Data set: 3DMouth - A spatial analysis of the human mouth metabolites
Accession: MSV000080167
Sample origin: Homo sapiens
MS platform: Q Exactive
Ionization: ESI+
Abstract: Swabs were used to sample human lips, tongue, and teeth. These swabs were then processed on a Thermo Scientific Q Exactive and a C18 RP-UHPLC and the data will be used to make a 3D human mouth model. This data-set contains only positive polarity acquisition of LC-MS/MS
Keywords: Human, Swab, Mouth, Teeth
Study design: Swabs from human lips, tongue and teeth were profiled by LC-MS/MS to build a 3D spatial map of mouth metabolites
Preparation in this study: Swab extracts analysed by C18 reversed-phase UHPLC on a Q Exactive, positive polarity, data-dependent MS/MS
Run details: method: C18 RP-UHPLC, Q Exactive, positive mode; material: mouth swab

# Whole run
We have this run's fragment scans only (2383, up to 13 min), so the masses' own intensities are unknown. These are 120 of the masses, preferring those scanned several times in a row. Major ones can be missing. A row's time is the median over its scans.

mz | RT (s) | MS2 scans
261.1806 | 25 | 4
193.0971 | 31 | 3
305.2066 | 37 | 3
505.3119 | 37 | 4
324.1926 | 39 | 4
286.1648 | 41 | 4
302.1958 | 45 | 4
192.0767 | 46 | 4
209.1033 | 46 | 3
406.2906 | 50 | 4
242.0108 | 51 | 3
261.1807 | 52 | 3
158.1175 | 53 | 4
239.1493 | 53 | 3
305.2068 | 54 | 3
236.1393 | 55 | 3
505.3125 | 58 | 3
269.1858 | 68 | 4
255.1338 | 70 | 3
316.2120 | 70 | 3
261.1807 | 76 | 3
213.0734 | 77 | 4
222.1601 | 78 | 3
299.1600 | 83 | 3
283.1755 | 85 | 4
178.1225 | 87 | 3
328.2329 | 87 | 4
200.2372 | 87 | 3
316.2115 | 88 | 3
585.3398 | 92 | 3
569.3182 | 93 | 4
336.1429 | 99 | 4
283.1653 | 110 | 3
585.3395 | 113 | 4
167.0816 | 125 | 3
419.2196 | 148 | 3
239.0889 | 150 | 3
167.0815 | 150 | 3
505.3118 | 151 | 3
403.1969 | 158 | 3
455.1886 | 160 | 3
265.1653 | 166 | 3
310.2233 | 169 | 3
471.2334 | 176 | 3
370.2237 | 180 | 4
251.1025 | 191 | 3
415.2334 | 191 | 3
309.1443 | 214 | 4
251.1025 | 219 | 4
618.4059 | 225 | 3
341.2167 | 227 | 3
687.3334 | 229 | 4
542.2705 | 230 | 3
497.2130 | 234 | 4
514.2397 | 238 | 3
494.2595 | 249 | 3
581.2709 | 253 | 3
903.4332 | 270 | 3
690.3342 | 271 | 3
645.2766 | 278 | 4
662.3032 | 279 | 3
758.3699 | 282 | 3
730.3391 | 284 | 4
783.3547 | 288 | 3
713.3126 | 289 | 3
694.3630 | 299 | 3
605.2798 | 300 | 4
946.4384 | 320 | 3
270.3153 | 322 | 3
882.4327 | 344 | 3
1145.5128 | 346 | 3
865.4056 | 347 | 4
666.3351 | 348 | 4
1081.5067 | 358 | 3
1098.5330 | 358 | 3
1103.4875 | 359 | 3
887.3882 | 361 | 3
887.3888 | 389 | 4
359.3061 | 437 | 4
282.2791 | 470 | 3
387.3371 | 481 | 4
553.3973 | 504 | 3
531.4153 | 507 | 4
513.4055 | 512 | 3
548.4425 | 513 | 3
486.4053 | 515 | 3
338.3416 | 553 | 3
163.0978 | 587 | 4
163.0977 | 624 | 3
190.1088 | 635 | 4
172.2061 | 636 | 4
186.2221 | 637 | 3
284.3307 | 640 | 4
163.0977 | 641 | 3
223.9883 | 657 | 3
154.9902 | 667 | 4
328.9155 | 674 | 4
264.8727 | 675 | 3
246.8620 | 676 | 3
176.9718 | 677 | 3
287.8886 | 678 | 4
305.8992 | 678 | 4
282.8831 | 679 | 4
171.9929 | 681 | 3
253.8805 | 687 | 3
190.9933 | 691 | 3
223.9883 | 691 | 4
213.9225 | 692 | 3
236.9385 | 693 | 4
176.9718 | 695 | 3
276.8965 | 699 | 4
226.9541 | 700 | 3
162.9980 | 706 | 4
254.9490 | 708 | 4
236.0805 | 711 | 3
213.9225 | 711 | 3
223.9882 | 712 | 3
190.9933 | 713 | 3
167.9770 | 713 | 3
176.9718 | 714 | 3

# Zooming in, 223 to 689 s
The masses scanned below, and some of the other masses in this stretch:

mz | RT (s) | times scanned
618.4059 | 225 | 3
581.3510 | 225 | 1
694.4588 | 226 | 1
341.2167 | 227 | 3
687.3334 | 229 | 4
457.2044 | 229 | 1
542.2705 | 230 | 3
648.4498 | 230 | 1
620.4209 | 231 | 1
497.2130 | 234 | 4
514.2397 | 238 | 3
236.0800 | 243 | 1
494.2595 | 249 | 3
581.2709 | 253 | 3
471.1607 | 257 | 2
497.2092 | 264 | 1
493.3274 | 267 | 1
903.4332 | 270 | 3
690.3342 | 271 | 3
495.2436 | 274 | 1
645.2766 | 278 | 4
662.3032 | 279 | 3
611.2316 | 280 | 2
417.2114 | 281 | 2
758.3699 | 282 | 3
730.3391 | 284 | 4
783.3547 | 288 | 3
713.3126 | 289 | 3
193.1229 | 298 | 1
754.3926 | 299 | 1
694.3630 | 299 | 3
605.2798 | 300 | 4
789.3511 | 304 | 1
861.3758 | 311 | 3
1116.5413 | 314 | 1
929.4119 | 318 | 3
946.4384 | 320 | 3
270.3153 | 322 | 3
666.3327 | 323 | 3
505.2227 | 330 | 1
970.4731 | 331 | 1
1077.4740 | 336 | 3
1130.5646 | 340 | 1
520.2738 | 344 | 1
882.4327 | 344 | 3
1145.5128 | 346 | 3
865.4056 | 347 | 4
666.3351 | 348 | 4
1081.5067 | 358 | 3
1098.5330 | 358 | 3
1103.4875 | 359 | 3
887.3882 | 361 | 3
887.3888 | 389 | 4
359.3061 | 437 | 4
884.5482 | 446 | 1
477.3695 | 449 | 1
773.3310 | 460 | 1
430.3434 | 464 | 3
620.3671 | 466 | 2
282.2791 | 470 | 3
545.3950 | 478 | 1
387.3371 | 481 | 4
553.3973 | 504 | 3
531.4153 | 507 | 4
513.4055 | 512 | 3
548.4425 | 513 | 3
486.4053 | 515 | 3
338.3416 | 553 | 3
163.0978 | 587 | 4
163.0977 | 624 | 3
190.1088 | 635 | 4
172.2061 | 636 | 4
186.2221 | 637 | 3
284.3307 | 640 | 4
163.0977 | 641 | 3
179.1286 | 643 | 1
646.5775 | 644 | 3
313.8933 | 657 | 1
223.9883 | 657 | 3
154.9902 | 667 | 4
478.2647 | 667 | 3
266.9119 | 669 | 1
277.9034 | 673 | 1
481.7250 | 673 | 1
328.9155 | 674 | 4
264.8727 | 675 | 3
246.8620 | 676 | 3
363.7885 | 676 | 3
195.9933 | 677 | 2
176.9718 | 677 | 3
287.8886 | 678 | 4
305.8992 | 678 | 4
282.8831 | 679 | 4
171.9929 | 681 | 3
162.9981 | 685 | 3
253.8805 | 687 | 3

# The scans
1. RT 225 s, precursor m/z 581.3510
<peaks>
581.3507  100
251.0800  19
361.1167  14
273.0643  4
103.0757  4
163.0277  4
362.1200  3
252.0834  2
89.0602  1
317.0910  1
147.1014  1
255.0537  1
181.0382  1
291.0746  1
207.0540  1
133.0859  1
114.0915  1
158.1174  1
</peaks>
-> Ion formula C26H54NaO12+; adduct and structure open. Another ion of the same compound would help confirm this.

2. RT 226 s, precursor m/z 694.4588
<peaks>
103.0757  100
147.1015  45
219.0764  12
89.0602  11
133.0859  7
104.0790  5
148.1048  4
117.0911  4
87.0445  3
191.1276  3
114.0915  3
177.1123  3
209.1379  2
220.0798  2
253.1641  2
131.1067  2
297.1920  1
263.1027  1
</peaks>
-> Low-mass fragments fit 89.0602 C4H9O2+. Formula candidates: C38H64NO10+ 0.11. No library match.

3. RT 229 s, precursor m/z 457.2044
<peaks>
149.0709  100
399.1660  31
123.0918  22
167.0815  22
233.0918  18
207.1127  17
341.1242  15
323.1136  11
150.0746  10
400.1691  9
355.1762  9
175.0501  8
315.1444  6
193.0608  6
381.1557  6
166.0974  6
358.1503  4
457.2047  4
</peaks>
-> Ion formula C20H34NaO10+; adduct and structure open. Another ion of the same compound would help confirm this. Much of the strong signal is not assigned to this ion.

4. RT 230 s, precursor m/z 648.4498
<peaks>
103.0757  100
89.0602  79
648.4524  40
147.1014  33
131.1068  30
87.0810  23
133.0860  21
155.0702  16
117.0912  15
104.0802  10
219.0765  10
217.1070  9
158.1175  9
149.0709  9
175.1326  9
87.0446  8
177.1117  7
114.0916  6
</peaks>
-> C30H66NO13+; most likely C30H62O13 as [M+NH4]+. No structure assigned.
Peaks: 87.0446 = C4H7O2+; 87.0810 = C5H11O+; 89.0602 = C4H9O2+; 103.0757 = C5H11O2+; 117.0912 = C6H13O2+; 131.1068 = C7H15O2+; 133.0860 = C6H13O3+; 147.1014 = C7H15O3+; 158.1175 = C8H16NO2+; 175.1326 = C9H19O3+; 177.1117 = C8H17O4+; 217.1070 = C10H17O5+; 648.4524 = precursor
Structure candidates for C30H62O13 [M+NH4]+, most likely first: CC(C)OCCOCCOCCOCCOCCOCCOCCOCCOCCOCCOCCOCCOC(C)C (10%); other (90%)

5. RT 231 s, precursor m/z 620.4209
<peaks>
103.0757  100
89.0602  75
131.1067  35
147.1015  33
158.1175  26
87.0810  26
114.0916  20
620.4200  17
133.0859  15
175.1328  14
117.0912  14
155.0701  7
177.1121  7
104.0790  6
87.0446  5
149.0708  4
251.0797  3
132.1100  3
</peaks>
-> Ion formula probably C28H62NO13+.
Peaks: 87.0446 = C4H7O2+; 87.0810 = C5H11O+; 89.0602 = C4H9O2+; 103.0757 = C5H11O2+; 117.0912 = C6H13O2+; 131.1067 = C7H15O2+; 133.0859 = C6H13O3+; 147.1015 = C7H15O3+; 158.1175 = C8H16NO2+; 175.1328 = C9H19O3+; 177.1121 = C8H17O4+; 620.4200 = precursor

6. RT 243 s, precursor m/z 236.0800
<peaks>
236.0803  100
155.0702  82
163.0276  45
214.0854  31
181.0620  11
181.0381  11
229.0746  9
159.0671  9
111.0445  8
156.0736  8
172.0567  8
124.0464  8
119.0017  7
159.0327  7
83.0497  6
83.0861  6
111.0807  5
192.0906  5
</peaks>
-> Ion formula probably C8H14NO7+. Possibly formed in the source.

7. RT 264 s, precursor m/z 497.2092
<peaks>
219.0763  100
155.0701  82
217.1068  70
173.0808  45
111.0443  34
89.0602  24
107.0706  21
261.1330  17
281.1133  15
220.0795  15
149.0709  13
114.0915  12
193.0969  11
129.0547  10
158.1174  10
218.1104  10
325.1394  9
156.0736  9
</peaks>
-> Reads as magnesium adduct ion (MgC17H37N4O9S+).

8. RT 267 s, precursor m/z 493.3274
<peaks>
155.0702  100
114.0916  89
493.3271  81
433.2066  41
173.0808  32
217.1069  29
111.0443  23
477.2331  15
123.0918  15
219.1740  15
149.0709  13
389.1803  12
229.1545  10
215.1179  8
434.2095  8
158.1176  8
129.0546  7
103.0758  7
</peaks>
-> C27H45N2O6+; most likely C27H44N2O6 as [M+H]+. No structure assigned.
Peaks: 103.0758 = C5H11O2+; 111.0443 = C6H7O2+; 114.0916 = C6H12NO+; 123.0918 = C7H11N2+; 129.0546 = C6H9O3+; 149.0709 = C8H9N2O+; 158.1176 = C8H16NO2+; 215.1179 = C13H15N2O+; 217.1069 = C10H17O5+; 219.1740 = C15H23O+; 229.1545 = C11H21N2O3+; 493.3271 = precursor

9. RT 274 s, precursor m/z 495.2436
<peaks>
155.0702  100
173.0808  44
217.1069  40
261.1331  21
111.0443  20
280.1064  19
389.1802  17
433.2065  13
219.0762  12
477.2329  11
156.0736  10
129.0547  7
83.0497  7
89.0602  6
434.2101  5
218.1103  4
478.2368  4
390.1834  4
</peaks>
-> Precursor loses H2O to 477.2329. Low-mass fragments fit 89.0602 C4H9O2+. No confident formula. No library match.

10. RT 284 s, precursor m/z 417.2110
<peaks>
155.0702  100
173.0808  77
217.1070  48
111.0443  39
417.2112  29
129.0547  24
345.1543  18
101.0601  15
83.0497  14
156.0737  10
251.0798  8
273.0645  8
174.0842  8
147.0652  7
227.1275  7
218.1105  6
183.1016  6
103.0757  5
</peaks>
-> C20H33O9+; most likely C20H32O9 as [M+H]+. No structure assigned.
Peaks: 83.0497 = C5H7O+; 101.0601 = C5H9O2+; 103.0757 = C5H11O2+; 111.0443 = C6H7O2+; 129.0547 = C6H9O3+; 147.0652 = C6H11O4+; 183.1016 = C10H15O3+; 217.1070 = C10H17O5+; 227.1275 = C12H19O4+ (C8H14O5 lost); 251.0798 = C9H15O8+ (C11H18O lost); 273.0645 = C11H13O8+ (C9H20O lost); 345.1543 = C16H25O8+ (C4H8O lost); 417.2112 = precursor
Structure candidates for C20H32O9 [M+H]+, most likely first: O=C1CCCCC(=O)OCCOCCOC(=O)CCCCC(=O)OCCCCO1 (in silico) (12%); CC1CCOC(=O)CCCCC(=O)OCCOCCOC(=O)CCCCC(=O)O1 (in silico) (3%); other (85%)

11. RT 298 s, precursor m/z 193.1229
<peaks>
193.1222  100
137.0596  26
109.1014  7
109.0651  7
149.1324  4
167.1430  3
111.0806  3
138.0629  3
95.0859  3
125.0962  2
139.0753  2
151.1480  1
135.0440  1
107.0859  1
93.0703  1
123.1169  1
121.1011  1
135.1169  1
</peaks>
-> C12H17O2+; most likely C12H16O2 as [M+H]+. No structure assigned.
Peaks: 93.0703 = C7H9+ (C5H8O2 lost); 95.0859 = C7H11+ (C5H6O2 lost); 107.0859 = C8H11+ (C4H6O2 lost); 109.0651 = C7H9O+ (C5H8O lost); 109.1014 = C8H13+ (C4H4O2 lost); 111.0806 = C7H11O+ (C5H6O lost); 125.0962 = C8H13O+ (C4H4O lost); 135.0440 = C8H7O2+ (C4H10 lost); 137.0596 = C8H9O2+ (C4H8 lost); 139.0753 = C8H11O2+ (C4H6 lost); 149.1324 = C11H17+ (CO2 lost); 193.1222 = precursor

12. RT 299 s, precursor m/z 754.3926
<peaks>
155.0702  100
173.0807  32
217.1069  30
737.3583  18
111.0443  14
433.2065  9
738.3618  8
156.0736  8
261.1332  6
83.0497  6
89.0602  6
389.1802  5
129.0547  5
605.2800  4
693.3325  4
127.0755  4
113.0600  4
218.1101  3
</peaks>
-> C34H60NO17+; most likely C34H56O17 as [M+NH4]+. No structure assigned.
Peaks: 83.0497 = C5H7O+; 89.0602 = C4H9O2+; 111.0443 = C6H7O2+; 129.0547 = C6H9O3+; 217.1069 = C10H17O5+; 261.1332 = C12H21O6+; 433.2065 = C20H33O10+; 605.2800 = C28H45O14+ (C6H15NO3 lost); 737.3583 = C34H57O17+ (NH3 lost)

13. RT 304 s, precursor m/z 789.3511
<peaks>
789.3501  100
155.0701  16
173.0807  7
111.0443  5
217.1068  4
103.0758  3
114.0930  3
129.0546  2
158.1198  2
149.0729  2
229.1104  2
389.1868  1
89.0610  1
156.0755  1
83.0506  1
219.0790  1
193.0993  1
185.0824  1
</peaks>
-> Low-mass fragments fit 158.1198 C8H16NO2+, 89.0610 C4H9O2+. No confident formula. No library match.

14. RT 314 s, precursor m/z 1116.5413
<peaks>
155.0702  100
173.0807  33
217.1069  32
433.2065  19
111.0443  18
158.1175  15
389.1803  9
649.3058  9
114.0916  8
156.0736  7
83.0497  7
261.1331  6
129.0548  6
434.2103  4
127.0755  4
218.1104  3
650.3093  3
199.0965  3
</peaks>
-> Ion formula probably C50H86NO26+.
Peaks: 83.0497 = C5H7O+; 111.0443 = C6H7O2+; 129.0548 = C6H9O3+; 158.1175 = C8H16NO2+; 217.1069 = C10H17O5+; 261.1331 = C12H21O6+; 649.3058 = C30H49O15+

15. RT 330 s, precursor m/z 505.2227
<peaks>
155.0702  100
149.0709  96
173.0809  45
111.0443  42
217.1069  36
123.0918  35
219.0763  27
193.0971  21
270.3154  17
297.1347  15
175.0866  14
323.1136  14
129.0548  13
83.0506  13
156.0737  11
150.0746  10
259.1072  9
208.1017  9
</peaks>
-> Formula candidates: C22H37N2O9S+ 0.08. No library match.

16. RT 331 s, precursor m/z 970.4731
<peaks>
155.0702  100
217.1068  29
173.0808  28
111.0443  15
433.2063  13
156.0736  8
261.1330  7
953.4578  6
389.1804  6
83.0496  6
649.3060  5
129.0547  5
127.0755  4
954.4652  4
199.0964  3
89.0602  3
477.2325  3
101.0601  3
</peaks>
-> Ion formula probably C44H76NO22+.
Peaks: 83.0496 = C5H7O+; 111.0443 = C6H7O2+; 129.0547 = C6H9O3+; 217.1068 = C10H17O5+; 261.1330 = C12H21O6+; 649.3060 = C30H49O15+; 953.4578 = C44H73O22+ (NH3 lost)

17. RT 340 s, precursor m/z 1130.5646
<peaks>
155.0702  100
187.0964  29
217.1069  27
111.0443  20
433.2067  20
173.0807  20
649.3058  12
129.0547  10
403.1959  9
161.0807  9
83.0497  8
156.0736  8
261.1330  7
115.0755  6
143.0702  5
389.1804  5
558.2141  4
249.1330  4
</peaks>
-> Ion formula probably C51H88NO26+.
Peaks: 83.0497 = C5H7O+; 111.0443 = C6H7O2+; 115.0755 = C6H11O2+; 129.0547 = C6H9O3+; 143.0702 = C7H11O3+; 161.0807 = C7H13O4+; 187.0964 = C9H15O4+; 217.1069 = C10H17O5+; 249.1330 = C11H21O6+; 261.1330 = C12H21O6+; 649.3058 = C30H49O15+

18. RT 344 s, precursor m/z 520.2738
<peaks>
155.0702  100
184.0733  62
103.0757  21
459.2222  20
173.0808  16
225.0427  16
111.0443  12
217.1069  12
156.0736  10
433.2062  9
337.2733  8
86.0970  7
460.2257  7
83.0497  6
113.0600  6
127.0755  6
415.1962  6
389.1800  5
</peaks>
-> Low-mass fragments fit 86.0970 C5H12N+. Formula candidates: C28H42NO6S+ 0.13. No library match.

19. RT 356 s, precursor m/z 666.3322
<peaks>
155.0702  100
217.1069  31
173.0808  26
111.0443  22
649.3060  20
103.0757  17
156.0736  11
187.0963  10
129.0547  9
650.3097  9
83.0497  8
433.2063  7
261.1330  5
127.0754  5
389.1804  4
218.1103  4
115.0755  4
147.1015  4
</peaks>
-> C30H52NO15+; most likely C30H48O15 as [M+NH4]+. No structure assigned. Likely class: Carboxylic acids and derivatives. This scan alone may not settle the call.
Peaks: 83.0497 = C5H7O+; 103.0757 = C5H11O2+; 111.0443 = C6H7O2+; 115.0755 = C6H11O2+; 127.0754 = C7H11O2+; 129.0547 = C6H9O3+; 147.1015 = C7H15O3+; 187.0963 = C9H15O4+; 217.1069 = C10H17O5+; 261.1330 = C12H21O6+; 389.1804 = C18H29O9+; 433.2063 = C20H33O10+; 649.3060 = C30H49O15+ (NH3 lost)
Structure candidates for C30H48O15 [M+NH4]+, most likely first: O=C1CCCCC(=O)OCCOCCOC(=O)CCCCC(=O)OCCOCCOC(=O)CCCCC(=O)OCCOCCO1 (in silico) (17%); other (83%)

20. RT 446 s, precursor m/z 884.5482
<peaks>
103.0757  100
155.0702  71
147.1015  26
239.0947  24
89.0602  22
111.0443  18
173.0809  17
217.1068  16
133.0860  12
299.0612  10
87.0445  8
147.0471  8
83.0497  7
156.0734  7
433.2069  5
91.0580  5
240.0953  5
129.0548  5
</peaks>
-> Low-mass fragments fit 89.0602 C4H9O2+, 87.0445 C4H7O2+. No confident formula. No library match.

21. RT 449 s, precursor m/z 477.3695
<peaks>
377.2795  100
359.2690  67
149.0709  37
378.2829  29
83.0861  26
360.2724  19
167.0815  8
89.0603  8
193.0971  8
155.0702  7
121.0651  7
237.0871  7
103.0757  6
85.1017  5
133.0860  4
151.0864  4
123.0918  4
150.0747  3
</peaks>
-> Ion formula probably C28H49N2O4+.
Peaks: 83.0861 = C6H11+; 85.1017 = C6H13+; 103.0757 = C5H11O2+; 121.0651 = C8H9O+; 149.0709 = C8H9N2O+; 167.0815 = C8H11N2O2+; 193.0971 = C10H13N2O2+; 237.0871 = C11H13N2O4+; 359.2690 = C22H35N2O2+ (C6H14O2 lost); 377.2795 = C22H37N2O3+ (C6H12O lost)

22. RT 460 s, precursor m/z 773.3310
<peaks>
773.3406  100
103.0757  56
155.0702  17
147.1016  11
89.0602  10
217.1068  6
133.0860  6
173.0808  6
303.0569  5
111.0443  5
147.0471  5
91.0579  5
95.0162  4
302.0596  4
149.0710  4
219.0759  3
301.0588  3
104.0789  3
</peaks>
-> Low-mass fragments fit 89.0602 C4H9O2+. No confident formula. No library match.

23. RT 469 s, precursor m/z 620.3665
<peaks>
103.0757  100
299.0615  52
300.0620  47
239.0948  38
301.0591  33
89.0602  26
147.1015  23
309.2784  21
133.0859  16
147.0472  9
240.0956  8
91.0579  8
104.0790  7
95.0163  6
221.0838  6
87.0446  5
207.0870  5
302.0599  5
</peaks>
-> Low-mass fragments fit 89.0602 C4H9O2+, 87.0446 C4H7O2+. No confident formula. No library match.

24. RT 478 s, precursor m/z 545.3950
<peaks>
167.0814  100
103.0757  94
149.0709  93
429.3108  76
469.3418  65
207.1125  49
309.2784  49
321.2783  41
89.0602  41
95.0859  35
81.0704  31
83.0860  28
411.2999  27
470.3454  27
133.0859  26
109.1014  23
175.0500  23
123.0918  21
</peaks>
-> C32H53N2O5+; most likely C32H52N2O5 as [M+H]+. No structure assigned.
Peaks: 81.0704 = C6H9+; 83.0860 = C6H11+; 95.0859 = C7H11+; 103.0757 = C5H11O2+; 109.1014 = C8H13+; 123.0918 = C7H11N2+; 149.0709 = C8H9N2O+; 167.0814 = C8H11N2O2+; 175.0500 = C9H7N2O2+; 207.1125 = C11H15N2O2+; 309.2784 = C20H37O2+; 411.2999 = C26H39N2O2+ (C6H14O3 lost); 429.3108 = C26H41N2O3+ (C6H12O2 lost); 469.3418 = C29H45N2O3+ (C3H8O2 lost)

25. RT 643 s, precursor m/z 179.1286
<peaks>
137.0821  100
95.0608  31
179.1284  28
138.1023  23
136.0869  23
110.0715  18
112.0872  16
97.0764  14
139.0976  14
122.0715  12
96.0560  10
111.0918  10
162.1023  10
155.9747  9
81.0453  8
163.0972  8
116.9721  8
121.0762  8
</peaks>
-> Ion formula C9H15N4+; adduct and structure open. This scan alone may not settle the call.
Peaks: 81.0453 = C4H5N2+ (C5H10N2 lost); 95.0608 = C5H7N2+ (C4H8N2 lost); 96.0560 = C4H6N3+ (C5H9N lost); 97.0764 = C5H9N2+ (C4H6N2 lost); 110.0715 = C5H8N3+ (C4H7N lost); 111.0918 = C6H11N2+ (C3H4N2 lost); 112.0872 = C5H10N3+ (C4H5N lost); 121.0762 = C7H9N2+ (C2H6N2 lost); 122.0715 = C6H8N3+ (C3H7N lost); 136.0869 = C7H10N3+ (C2H5N lost); 137.0821 = C6H9N4+ (C3H6 lost); 138.1023 = C7H12N3+ (C2H3N lost); 139.0976 = C6H11N4+ (C3H4 lost); 162.1023 = C9H12N3+ (NH3 lost); 163.0972 = C8H11N4+ (CH4 lost); 179.1284 = precursor

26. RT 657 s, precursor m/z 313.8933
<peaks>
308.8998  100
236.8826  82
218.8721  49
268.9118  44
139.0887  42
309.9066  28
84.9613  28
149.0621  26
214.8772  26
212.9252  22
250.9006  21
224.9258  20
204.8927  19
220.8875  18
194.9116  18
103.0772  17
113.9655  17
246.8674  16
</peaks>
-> No confident formula. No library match.

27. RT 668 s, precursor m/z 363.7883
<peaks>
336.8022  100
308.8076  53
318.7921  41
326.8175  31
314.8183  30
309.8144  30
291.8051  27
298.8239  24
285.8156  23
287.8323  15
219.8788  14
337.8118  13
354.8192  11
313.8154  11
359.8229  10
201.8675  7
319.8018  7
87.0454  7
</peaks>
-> Likely inorganic or metal-containing ion.

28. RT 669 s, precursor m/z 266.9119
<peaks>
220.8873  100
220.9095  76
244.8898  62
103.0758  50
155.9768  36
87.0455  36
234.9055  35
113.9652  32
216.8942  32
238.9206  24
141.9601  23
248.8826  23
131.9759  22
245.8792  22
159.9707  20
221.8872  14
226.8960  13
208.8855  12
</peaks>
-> Likely inorganic or metal-containing ion.

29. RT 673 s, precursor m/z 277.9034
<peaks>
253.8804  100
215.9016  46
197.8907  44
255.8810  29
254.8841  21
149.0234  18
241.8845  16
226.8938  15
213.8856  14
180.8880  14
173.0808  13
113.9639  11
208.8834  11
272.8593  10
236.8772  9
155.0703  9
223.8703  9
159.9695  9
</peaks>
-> Likely inorganic or metal-containing ion.

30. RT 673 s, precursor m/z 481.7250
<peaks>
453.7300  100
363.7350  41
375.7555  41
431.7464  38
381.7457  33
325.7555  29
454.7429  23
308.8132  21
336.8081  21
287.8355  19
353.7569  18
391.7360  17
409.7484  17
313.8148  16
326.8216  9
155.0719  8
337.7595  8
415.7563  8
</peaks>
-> Likely inorganic or metal-containing ion.

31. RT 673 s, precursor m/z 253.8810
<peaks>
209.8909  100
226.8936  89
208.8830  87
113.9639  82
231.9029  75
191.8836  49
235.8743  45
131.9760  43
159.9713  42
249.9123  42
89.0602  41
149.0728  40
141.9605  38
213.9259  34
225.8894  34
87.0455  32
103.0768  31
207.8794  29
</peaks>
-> Likely inorganic or metal-containing ion.

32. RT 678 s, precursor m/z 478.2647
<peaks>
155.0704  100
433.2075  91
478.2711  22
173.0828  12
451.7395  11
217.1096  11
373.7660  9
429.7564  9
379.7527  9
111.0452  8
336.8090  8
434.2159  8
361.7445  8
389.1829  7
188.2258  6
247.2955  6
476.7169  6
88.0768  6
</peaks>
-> Precursor loses C2H7N to 433.2075. Low-mass fragments fit 88.0768 C4H10NO+. Formula candidates: C22H40NO10+ 0.24; C26H40NO5S+ 0.17. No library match.

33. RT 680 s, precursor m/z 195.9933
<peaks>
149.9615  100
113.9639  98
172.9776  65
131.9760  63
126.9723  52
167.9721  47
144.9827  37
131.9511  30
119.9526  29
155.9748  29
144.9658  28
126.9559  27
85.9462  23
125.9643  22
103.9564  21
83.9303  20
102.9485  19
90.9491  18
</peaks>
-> Likely inorganic or metal-containing ion.

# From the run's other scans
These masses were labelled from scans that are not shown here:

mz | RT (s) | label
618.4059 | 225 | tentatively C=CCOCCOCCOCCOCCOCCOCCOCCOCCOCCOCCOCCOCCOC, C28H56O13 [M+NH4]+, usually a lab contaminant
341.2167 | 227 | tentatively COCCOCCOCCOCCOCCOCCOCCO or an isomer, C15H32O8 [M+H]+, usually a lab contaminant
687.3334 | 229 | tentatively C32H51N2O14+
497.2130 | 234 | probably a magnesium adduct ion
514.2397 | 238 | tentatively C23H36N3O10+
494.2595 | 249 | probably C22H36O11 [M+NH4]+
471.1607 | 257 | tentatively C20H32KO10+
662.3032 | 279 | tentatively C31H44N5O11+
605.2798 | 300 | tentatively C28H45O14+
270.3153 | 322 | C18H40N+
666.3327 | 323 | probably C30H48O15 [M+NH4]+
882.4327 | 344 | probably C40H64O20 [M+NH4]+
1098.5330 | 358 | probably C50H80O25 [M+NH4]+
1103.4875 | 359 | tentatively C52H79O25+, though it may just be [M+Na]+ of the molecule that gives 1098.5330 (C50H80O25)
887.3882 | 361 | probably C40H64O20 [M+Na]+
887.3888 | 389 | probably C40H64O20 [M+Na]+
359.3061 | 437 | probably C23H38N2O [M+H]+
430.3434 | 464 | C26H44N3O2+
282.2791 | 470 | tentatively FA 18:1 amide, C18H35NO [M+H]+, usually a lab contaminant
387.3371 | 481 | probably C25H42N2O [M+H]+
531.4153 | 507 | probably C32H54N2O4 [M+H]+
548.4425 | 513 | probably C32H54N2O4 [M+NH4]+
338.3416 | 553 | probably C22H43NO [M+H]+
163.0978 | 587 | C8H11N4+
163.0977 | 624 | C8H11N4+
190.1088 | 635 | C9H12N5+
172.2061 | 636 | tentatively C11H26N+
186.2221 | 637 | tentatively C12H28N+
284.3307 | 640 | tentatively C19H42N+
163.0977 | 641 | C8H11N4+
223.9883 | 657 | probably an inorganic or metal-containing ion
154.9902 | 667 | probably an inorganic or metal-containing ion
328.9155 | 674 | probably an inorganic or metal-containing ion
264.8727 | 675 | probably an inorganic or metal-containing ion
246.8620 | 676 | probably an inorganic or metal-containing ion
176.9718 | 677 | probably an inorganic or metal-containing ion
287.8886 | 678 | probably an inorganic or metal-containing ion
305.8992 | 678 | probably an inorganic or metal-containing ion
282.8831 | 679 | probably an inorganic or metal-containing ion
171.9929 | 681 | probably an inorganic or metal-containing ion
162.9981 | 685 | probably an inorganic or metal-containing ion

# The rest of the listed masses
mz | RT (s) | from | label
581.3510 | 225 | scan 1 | probably C26H54NaO12+
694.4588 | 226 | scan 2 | unknown
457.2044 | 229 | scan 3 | probably C20H34NaO10+ (the spectrum may be mixed)
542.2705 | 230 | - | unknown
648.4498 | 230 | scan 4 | probably C30H62O13 [M+NH4]+
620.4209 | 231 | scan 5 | tentatively C28H62NO13+, in a PEG-type series, so probably a contaminant
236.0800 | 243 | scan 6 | tentatively C8H14NO7+
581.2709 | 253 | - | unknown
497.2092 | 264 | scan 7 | probably a magnesium adduct ion
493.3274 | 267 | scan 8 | probably C27H44N2O6 [M+H]+
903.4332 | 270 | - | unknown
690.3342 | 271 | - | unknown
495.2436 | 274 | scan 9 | unknown
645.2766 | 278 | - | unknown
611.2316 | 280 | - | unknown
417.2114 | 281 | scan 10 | probably C20H32O9 [M+H]+
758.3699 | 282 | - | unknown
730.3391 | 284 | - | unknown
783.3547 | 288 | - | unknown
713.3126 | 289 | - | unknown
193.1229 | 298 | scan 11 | probably C12H16O2 [M+H]+
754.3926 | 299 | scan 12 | probably C34H56O17 [M+NH4]+
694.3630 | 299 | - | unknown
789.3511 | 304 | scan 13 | unknown
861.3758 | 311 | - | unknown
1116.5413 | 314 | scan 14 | tentatively C50H86NO26+
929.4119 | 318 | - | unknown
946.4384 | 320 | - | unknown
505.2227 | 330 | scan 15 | unknown
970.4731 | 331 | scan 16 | tentatively C44H76NO22+
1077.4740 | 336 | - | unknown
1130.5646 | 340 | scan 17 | tentatively C51H88NO26+
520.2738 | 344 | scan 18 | unknown
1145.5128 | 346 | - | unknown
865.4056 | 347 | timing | probably [M+H]+ of the molecule that gives 882.4327 (C40H64O20)
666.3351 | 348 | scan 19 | probably C30H48O15 [M+NH4]+
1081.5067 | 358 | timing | probably [M+H]+ of the molecule that gives 1098.5330 (C50H80O25)
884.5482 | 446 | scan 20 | unknown
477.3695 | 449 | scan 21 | tentatively C28H49N2O4+
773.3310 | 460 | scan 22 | unknown
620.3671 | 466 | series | probably an ethoxylated polymer, in a series with steps of C2H4O
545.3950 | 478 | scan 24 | probably C32H52N2O5 [M+H]+
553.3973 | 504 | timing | probably [M+Na]+ of the molecule that gives 531.4153 (C32H54N2O4)
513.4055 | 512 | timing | probably [M+H-H2O]+ of the molecule that gives 548.4425 (C32H54N2O4)
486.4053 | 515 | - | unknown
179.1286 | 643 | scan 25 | probably C9H15N4+
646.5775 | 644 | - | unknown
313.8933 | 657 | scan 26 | unknown
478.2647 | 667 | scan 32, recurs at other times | unknown (perhaps background, or a peak's tail)
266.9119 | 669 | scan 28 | probably an inorganic or metal-containing ion
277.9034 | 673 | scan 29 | probably an inorganic or metal-containing ion
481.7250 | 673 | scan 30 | probably an inorganic or metal-containing ion
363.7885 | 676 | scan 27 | probably an inorganic or metal-containing ion
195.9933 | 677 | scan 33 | probably an inorganic or metal-containing ion
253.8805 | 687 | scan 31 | probably an inorganic or metal-containing ion

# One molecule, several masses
- At 344 s, 2 masses probably come from one molecule, C40H64O20: 882.4327 [M+NH4]+ and 865.4056 [M+H]+.
- At 358 s, 2 masses probably come from one molecule, C50H80O25: 1098.5330 [M+NH4]+ and 1081.5067 [M+H]+.
- At 507 s, 2 masses probably come from one molecule, C32H54N2O4: 531.4153 [M+H]+ and 553.3973 [M+Na]+.
- At 513 s, 2 masses probably come from one molecule, C32H54N2O4: 548.4425 [M+NH4]+ and 513.4055 [M+H-H2O]+.